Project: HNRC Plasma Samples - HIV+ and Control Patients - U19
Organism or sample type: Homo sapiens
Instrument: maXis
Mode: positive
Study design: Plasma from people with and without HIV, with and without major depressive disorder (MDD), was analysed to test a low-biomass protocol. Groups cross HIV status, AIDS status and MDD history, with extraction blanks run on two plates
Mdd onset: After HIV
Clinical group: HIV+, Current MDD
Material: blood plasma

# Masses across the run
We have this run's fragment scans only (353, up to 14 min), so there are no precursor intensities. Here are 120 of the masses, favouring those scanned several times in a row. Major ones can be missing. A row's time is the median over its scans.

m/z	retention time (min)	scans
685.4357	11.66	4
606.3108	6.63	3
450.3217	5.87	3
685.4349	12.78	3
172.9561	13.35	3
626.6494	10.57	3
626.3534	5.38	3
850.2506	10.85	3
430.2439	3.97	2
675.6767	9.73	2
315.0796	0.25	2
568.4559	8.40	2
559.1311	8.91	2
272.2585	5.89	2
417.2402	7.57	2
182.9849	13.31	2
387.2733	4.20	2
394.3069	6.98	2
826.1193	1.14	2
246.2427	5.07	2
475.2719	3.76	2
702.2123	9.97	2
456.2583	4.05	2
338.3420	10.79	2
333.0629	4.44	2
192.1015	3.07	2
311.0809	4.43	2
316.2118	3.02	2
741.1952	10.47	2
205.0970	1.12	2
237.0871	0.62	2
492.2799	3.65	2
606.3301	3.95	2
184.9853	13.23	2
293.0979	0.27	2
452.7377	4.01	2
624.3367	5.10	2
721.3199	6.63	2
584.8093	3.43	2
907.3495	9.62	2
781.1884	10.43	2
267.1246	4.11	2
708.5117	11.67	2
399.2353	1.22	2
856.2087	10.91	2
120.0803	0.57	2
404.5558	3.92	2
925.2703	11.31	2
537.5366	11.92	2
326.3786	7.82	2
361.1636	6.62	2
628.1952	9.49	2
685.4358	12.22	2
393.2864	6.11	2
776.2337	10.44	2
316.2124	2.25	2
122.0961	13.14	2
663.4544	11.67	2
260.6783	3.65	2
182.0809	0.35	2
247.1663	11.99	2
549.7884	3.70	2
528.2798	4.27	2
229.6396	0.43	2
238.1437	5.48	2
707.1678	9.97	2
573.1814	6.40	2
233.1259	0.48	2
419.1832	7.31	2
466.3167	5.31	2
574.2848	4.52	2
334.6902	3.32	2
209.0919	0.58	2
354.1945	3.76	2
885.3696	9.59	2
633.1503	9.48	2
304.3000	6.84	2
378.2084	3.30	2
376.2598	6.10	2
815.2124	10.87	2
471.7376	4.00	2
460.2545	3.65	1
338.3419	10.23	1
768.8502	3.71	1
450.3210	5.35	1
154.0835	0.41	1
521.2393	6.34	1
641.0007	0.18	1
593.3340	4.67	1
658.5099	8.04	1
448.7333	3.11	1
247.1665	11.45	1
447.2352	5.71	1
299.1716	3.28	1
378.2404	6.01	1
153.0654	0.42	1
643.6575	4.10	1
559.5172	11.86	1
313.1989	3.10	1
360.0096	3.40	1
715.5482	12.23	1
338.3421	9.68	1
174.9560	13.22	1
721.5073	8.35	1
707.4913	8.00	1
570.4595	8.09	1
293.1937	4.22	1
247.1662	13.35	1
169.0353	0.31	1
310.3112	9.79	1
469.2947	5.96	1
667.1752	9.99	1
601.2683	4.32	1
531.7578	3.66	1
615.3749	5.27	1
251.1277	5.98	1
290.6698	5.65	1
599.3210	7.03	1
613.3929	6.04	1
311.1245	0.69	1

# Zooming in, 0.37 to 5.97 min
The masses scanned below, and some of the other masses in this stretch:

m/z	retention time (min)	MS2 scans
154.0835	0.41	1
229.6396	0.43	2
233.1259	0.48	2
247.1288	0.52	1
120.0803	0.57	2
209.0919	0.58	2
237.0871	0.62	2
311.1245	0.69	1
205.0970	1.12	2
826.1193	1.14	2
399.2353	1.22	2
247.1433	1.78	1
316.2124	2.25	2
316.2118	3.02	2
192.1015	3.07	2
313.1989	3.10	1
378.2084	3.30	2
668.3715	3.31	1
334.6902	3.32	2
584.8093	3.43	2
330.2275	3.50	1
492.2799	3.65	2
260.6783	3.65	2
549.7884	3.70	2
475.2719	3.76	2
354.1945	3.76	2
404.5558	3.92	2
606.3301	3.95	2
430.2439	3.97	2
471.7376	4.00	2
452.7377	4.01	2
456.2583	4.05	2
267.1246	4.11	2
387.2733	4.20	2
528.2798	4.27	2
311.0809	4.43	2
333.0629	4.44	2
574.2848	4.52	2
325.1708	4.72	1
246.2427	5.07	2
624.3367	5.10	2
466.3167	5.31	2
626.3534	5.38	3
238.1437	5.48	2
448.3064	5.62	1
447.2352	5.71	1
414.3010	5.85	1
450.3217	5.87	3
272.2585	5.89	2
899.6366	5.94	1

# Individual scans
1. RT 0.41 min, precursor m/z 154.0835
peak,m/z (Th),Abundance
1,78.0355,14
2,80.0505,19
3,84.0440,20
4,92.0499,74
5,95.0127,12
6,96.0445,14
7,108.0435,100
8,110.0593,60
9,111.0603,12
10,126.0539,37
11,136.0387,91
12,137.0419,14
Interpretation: Ion formula probably C6H13NNaO2+. Another ion of the same compound would help confirm this.

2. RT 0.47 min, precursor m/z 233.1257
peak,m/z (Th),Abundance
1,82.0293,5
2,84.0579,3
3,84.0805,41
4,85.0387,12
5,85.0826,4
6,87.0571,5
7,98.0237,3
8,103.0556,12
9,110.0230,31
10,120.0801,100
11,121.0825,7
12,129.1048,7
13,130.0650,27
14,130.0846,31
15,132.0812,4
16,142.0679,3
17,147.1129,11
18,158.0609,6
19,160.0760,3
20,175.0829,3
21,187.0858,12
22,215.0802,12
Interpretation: Small ions: 120.0801 C8H10N+, 110.0230 C5H4NO2+, 85.0387 C3H5N2O+, 84.0805 C5H10N+. Often a marker: 120.0801 (phenylalanine immonium), 84.0805 (lysine or pipecolate immonium); isomers are possible.

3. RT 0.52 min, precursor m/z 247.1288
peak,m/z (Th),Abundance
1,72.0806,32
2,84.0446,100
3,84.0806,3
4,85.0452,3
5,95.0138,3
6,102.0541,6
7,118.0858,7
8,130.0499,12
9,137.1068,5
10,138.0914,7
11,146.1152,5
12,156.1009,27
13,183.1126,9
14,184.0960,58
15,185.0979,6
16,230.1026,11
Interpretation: Tentatively gamma-glutamylvaline, CC(C)C(NC(=O)CCC(N)C(=O)O)C(=O)O (C10H18N2O5, [M+H]+). Class: Carboxylic acids and derivatives.
Candidates for C10H18N2O5 [M+H]+, with the chance of each: gamma-glutamylvaline, CC(C)C(NC(=O)CCC(N)C(=O)O)C(=O)O (56%); 2-amino-5-[[(1S)-1-carboxybutyl]amino]-5-oxopentanoic acid, CCCC(NC(=O)CCC(N)C(=O)O)C(=O)O (4%); H-glu-val-oh, CC(C)C(NC(=O)C(N)CCC(=O)O)C(=O)O (3%); something else (37%)
Fragment ions: 72.0806 = C4H10N+; 84.0446 = C4H6NO+; 102.0541 = C4H8NO2+; 118.0858 = C5H12NO2+; 130.0499 = C5H8NO3+; 137.1068 = C8H13N2+; 138.0914 = C8H12NO+; 156.1009 = C8H14NO2+ loss of C2H5NO3; 183.1126 = C9H15N2O2+ loss of CH2O2 + H2O; 184.0960 = C9H14NO3+ loss of CH5NO2; 230.1026 = C10H16NO5+ loss of NH3

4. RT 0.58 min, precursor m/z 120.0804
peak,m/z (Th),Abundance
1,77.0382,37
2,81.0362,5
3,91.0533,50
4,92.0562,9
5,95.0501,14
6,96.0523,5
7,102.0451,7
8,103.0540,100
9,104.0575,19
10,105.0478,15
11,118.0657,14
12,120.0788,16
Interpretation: The ion is C8H10N+.
Fragment ions: 77.0382 = C6H5+ loss of C2H5N; 91.0533 = C7H7+ loss of CH3N; 103.0540 = C8H7+ loss of NH3

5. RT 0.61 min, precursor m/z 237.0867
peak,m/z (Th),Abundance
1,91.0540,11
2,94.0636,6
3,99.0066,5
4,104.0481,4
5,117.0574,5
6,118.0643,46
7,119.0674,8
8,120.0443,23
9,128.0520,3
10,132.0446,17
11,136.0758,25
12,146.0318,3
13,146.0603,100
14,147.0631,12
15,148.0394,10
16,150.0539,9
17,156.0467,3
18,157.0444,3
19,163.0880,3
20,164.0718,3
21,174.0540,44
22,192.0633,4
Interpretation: Tentative: Formylkynurenine (C11H12N2O4, [M+H]+), O=C(O)C(N)CC(=O)c1ccccc1NC=O, or a close isomer. Belongs to Organic oxygen compounds > Organooxygen compounds.
Fragment ions: 91.0540 = C7H7+; 99.0066 = C4H3O3+; 118.0643 = C8H8N+; 120.0443 = C7H6NO+; 132.0446 = C8H6NO+; 136.0758 = C8H10NO+; 146.0603 = C9H8NO+ loss of C2H5NO3; 148.0394 = C8H6NO2+ loss of C3H7NO2; 150.0539 = C8H8NO2+ loss of C3H5NO2; 174.0540 = C10H8NO2+ loss of CH5NO2

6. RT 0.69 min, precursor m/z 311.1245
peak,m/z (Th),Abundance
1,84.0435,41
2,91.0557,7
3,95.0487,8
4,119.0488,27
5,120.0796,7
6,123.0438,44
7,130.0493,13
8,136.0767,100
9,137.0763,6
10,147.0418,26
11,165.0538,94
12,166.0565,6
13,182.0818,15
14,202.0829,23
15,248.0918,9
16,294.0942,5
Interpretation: Putatively Glutamyltyrosine (C14H18N2O6, [M+H]+): NC(CCC(=O)NC(Cc1ccc(O)cc1)C(=O)O)C(=O)O. Belongs to Organic acids and derivatives > Carboxylic acids and derivatives.
Fragment ions: 84.0435 = C4H6NO+; 95.0487 = C6H7O+ from *c1ccc(O)cc1; 119.0488 = C8H7O+; 123.0438 = C7H7O2+; 130.0493 = C5H8NO3+ from *C(=O)CCC(N)C(=O)O; 165.0538 = C9H9O3+ from *C(Cc1ccc(O)cc1)C(=O)O; 248.0918 = C13H14NO4+ loss of CH5NO2

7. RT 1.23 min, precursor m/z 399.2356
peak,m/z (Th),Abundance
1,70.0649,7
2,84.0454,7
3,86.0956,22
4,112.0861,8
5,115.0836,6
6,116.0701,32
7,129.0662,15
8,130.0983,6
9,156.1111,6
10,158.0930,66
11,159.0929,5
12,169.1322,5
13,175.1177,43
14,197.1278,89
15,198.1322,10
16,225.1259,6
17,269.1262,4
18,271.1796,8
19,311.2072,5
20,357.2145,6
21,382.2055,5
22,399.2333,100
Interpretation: Ion C17H31N6O5+, likely [M+H]+ of C17H30N6O5; structure open. Class: Polypeptides.
Candidates for C17H30N6O5 [M+H]+, with the chance of each: CC(C)CC(NC(=O)C1CCC(=O)N1)C(=O)NC(CCCN=C(N)N)C(=O)O (45%); Pyroglutamylisoleucylarginine, CCC(C)C(NC(=O)C1CCC(=O)N1)C(=O)NC(CCCN=C(N)N)C(=O)O (12%); something else (43%)
Fragment ions: 70.0649 = C4H8N+; 86.0956 = C5H12N+; 112.0861 = C5H10N3+; 116.0701 = C5H10NO2+; 129.0662 = C5H9N2O2+; 169.1322 = C9H17N2O+; 175.1177 = C6H15N4O2+; 197.1278 = C10H17N2O2+; 311.2072 = C15H27N4O3+ loss of C2H4N2O2; 382.2055 = C17H28N5O5+ loss of NH3; 399.2333 = C17H31N6O5+ precursor

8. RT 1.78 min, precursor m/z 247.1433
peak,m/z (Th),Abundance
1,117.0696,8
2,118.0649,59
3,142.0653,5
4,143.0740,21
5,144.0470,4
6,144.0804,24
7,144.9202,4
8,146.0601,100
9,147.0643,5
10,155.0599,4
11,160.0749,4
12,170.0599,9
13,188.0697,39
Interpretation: The ion is C14H19N2O2+. Class: Carboxylic acids and derivatives.
Fragment ions: 117.0696 = C9H9+; 118.0649 = C8H8N+; 142.0653 = C10H8N+; 144.0804 = C10H10N+; 146.0601 = C9H8NO+; 160.0749 = C10H10NO+ loss of C4H9NO; 170.0599 = C11H8NO+; 188.0697 = C11H10NO2+ loss of C3H9N

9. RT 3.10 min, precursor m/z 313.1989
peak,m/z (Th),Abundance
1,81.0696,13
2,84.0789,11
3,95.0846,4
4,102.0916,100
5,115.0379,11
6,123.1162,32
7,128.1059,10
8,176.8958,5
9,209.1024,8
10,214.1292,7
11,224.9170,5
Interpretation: Small ions: 123.1162 C9H15+, 115.0379 C5H7O3+, 102.0916 C5H12NO+, 81.0696 C6H9+.

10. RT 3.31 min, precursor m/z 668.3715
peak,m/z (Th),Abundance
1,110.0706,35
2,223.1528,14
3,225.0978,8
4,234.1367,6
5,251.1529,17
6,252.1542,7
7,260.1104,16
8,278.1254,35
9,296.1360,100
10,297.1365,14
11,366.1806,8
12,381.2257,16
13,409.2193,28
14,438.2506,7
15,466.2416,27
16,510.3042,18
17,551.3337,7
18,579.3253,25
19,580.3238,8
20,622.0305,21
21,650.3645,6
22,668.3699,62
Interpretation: Ion C29H50N9O9+, likely [M+H]+ of C29H49N9O9; structure open. Class: Polypeptides.
Fragment ions: 110.0706 = C5H8N3+; 223.1528 = C10H23O5+; 225.0978 = C9H13N4O3+; 251.1529 = C17H19N2+; 260.1104 = C7H14N7O4+; 366.1806 = C21H24N3O3+; 579.3253 = C26H43N8O7+ loss of C3H7NO2; 668.3699 = C29H50N9O9+ precursor

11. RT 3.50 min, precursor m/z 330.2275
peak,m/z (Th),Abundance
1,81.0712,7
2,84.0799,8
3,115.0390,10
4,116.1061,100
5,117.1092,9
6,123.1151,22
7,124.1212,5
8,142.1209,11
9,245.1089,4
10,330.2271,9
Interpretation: Small ions: 115.0390 C5H7O3+, 84.0799 C5H10N+. Ranked ion formulas (unconfirmed): C17H32NO5+ 0.50.

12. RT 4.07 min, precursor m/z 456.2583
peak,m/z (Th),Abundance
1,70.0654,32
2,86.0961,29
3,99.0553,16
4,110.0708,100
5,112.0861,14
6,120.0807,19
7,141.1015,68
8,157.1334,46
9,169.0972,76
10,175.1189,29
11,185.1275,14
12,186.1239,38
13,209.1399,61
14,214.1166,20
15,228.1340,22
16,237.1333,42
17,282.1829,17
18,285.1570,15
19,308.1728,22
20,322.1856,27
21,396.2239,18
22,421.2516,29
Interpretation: Small ions: 157.1334 C8H17N2O+, 120.0807 C8H10N+, 112.0861 C5H10N3+, 110.0708 C5H8N3+, 99.0553 C4H7N2O+, 86.0961 C5H12N+, 70.0654 C4H8N+. Often a marker: 120.0807 (phenylalanine immonium), 110.0708 (histidine immonium), 86.0961 (leucine or isoleucine immonium); isomers are possible.

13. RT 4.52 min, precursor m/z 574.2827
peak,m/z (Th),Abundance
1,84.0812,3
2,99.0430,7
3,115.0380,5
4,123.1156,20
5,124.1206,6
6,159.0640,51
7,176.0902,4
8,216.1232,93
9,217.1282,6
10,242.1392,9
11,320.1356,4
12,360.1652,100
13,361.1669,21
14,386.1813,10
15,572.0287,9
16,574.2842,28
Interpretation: Ion formula probably C27H44NO12+.
Fragment ions: 99.0430 = C5H7O2+; 115.0380 = C5H7O3+; 123.1156 = C9H15+; 159.0640 = C7H11O4+; 176.0902 = C7H14NO4+; 216.1232 = C10H18NO4+; 242.1392 = C12H20NO4+; 360.1652 = C16H26NO8+; 386.1813 = C18H28NO8+; 574.2842 = C27H44NO12+ precursor

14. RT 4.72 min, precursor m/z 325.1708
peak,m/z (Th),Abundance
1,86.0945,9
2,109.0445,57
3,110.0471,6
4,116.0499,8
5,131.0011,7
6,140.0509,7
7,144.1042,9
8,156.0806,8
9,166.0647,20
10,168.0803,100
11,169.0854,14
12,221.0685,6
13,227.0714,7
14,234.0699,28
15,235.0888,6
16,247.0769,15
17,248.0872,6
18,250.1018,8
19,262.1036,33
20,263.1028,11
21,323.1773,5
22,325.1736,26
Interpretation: Small ions: 116.0499 C8H6N+.

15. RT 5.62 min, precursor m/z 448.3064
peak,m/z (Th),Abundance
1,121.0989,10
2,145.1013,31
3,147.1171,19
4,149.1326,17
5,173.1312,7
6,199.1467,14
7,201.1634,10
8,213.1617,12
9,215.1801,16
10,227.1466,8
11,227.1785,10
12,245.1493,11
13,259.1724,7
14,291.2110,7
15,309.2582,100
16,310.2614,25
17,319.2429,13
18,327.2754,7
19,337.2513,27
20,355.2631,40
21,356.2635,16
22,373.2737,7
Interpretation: The ion is C26H42NO5+. Class: Steroids and steroid derivatives.
Fragment ions: 145.1013 = C11H13+; 147.1171 = C11H15+; 149.1326 = C11H17+; 173.1312 = C13H17+; 199.1467 = C15H19+; 201.1634 = C15H21+; 227.1785 = C17H23+; 309.2582 = C23H33+; 319.2429 = C24H31+; 337.2513 = C24H33O+; 355.2631 = C24H35O2+ loss of C2H7NO3; 373.2737 = C24H37O3+ loss of C2H5NO2

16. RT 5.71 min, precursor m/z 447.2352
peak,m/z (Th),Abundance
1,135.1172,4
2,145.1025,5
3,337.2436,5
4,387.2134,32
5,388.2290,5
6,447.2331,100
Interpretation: The ion is C23H36NaO7+.
Candidates for C23H36O7 [M+Na]+, with the chance of each: blumicin-A, COC(=O)C1C(C(=CC=CC(C)(C)O)COC(C)=O)CCC2(C)CC1(O)CCC2O (11%); umbellacin H, C=C1CCC2OC2(C)CCC(C(=CCC(O)C(C)(C)O)COC(C)=O)C1C(=O)OC (7%); C=C1C(=O)OC2C1CC1OC(CCC1(C)OC)C(C)(O)CCCC(C)C2OC(C)=O (5%); something else (77%)
Fragment ions: 135.1172 = C10H15+; 387.2134 = C21H32NaO5+ loss of C2H4O2; 447.2331 = C23H36NaO7+ precursor

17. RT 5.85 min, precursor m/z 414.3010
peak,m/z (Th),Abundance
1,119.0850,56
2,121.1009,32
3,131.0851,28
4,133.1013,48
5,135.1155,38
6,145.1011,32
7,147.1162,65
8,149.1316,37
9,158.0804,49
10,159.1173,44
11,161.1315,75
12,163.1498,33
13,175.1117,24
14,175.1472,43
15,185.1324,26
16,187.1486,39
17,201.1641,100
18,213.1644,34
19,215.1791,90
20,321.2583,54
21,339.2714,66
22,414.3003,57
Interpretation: The ion is C26H40NO3+. Class: Steroids and steroid derivatives. Possibly formed in the source.
Fragment ions: 119.0850 = C9H11+; 121.1009 = C9H13+; 131.0851 = C10H11+; 133.1013 = C10H13+; 135.1155 = C10H15+; 145.1011 = C11H13+; 147.1162 = C11H15+; 149.1316 = C11H17+; 158.0804 = C7H12NO3+; 159.1173 = C12H15+; 161.1315 = C12H17+; 175.1117 = C12H15O+; 175.1472 = C13H19+; 185.1324 = C14H17+; 187.1486 = C14H19+; 201.1641 = C15H21+; 213.1644 = C16H21+; 215.1791 = C16H23+; 321.2583 = C24H33+ loss of C2H7NO3; 414.3003 = C26H40NO3+ precursor

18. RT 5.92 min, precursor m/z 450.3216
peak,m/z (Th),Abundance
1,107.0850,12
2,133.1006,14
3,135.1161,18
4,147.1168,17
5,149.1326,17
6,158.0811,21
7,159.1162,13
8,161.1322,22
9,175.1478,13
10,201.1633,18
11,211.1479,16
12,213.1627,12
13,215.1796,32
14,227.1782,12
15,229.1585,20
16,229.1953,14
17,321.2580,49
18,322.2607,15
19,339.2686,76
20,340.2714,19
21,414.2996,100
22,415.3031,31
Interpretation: The ion is C26H44NO5+. Class: Steroids and steroid derivatives. Possibly formed in the source.
Fragment ions: 107.0850 = C8H11+; 133.1006 = C10H13+; 135.1161 = C10H15+; 147.1168 = C11H15+; 149.1326 = C11H17+; 158.0811 = C7H12NO3+; 159.1162 = C12H15+; 161.1322 = C12H17+; 175.1478 = C13H19+; 201.1633 = C15H21+; 211.1479 = C16H19+; 213.1627 = C16H21+; 215.1796 = C16H23+; 227.1782 = C17H23+; 229.1585 = C16H21O+; 229.1953 = C17H25+; 321.2580 = C24H33+; 339.2686 = C24H35O+; 414.2996 = C26H40NO3+ loss of 2 H2O

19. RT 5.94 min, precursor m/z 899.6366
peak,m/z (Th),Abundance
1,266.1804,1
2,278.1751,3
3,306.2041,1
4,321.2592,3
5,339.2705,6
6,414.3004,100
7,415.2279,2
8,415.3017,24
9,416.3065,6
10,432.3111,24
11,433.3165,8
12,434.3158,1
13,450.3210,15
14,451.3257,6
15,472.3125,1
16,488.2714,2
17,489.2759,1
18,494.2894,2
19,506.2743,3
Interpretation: The ion is C52H87N2O10+. Class: Steroids and steroid derivatives.
Fragment ions: 414.3004 = C26H40NO3+; 432.3111 = C26H42NO4+; 450.3210 = C26H44NO5+

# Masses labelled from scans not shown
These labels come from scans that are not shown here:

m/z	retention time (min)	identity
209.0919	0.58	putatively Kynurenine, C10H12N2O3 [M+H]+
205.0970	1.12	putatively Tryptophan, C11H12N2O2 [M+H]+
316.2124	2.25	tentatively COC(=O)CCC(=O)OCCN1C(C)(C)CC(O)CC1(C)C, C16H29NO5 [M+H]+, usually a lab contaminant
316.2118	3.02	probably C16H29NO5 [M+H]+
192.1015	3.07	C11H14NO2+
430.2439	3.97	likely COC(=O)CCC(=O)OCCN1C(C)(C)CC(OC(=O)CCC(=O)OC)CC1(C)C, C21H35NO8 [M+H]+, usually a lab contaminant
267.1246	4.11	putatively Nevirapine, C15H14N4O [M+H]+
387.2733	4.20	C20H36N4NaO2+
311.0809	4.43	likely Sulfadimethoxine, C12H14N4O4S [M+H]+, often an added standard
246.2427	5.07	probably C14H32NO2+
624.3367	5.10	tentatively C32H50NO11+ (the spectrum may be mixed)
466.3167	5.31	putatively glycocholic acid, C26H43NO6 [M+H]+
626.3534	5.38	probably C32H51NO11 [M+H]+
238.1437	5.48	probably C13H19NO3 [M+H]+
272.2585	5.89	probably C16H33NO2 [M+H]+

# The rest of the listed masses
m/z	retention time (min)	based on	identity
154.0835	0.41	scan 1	tentatively C6H13NNaO2+
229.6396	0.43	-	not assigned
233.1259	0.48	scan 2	not assigned
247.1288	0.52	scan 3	tentatively gamma-glutamylvaline, C10H18N2O5 [M+H]+
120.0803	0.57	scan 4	C8H10N+
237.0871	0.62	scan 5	tentatively Formylkynurenine or an isomer, C11H12N2O4 [M+H]+
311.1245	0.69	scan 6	putatively Glutamyltyrosine, C14H18N2O6 [M+H]+
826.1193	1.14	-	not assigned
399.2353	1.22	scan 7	probably C17H30N6O5 [M+H]+
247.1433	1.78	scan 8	C14H19N2O2+
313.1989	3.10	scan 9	not assigned
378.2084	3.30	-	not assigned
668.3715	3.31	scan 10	probably C29H49N9O9 [M+H]+
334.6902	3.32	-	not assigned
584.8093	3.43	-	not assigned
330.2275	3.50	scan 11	not assigned
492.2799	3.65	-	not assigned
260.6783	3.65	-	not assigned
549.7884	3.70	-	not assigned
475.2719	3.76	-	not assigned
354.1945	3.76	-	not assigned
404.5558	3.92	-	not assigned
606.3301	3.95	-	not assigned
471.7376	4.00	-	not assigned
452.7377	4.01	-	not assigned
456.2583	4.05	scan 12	not assigned
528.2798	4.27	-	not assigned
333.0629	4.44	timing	probably [M+Na]+ of the molecule that gives 311.0809 (likely Sulfadimethoxine), often an added standard
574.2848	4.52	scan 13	tentatively C27H44NO12+
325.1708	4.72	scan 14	not assigned
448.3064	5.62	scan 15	C26H42NO5+
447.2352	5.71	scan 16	C23H36NaO7+
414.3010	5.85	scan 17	C26H40NO3+
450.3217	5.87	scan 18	C26H44NO5+
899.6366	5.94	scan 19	C52H87N2O10+

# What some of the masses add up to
- At 4.43 min, 2 masses probably come from one molecule, likely Sulfadimethoxine (C12H14N4O4S), often an added standard: 311.0809 [M+H]+ and 333.0629 [M+Na]+.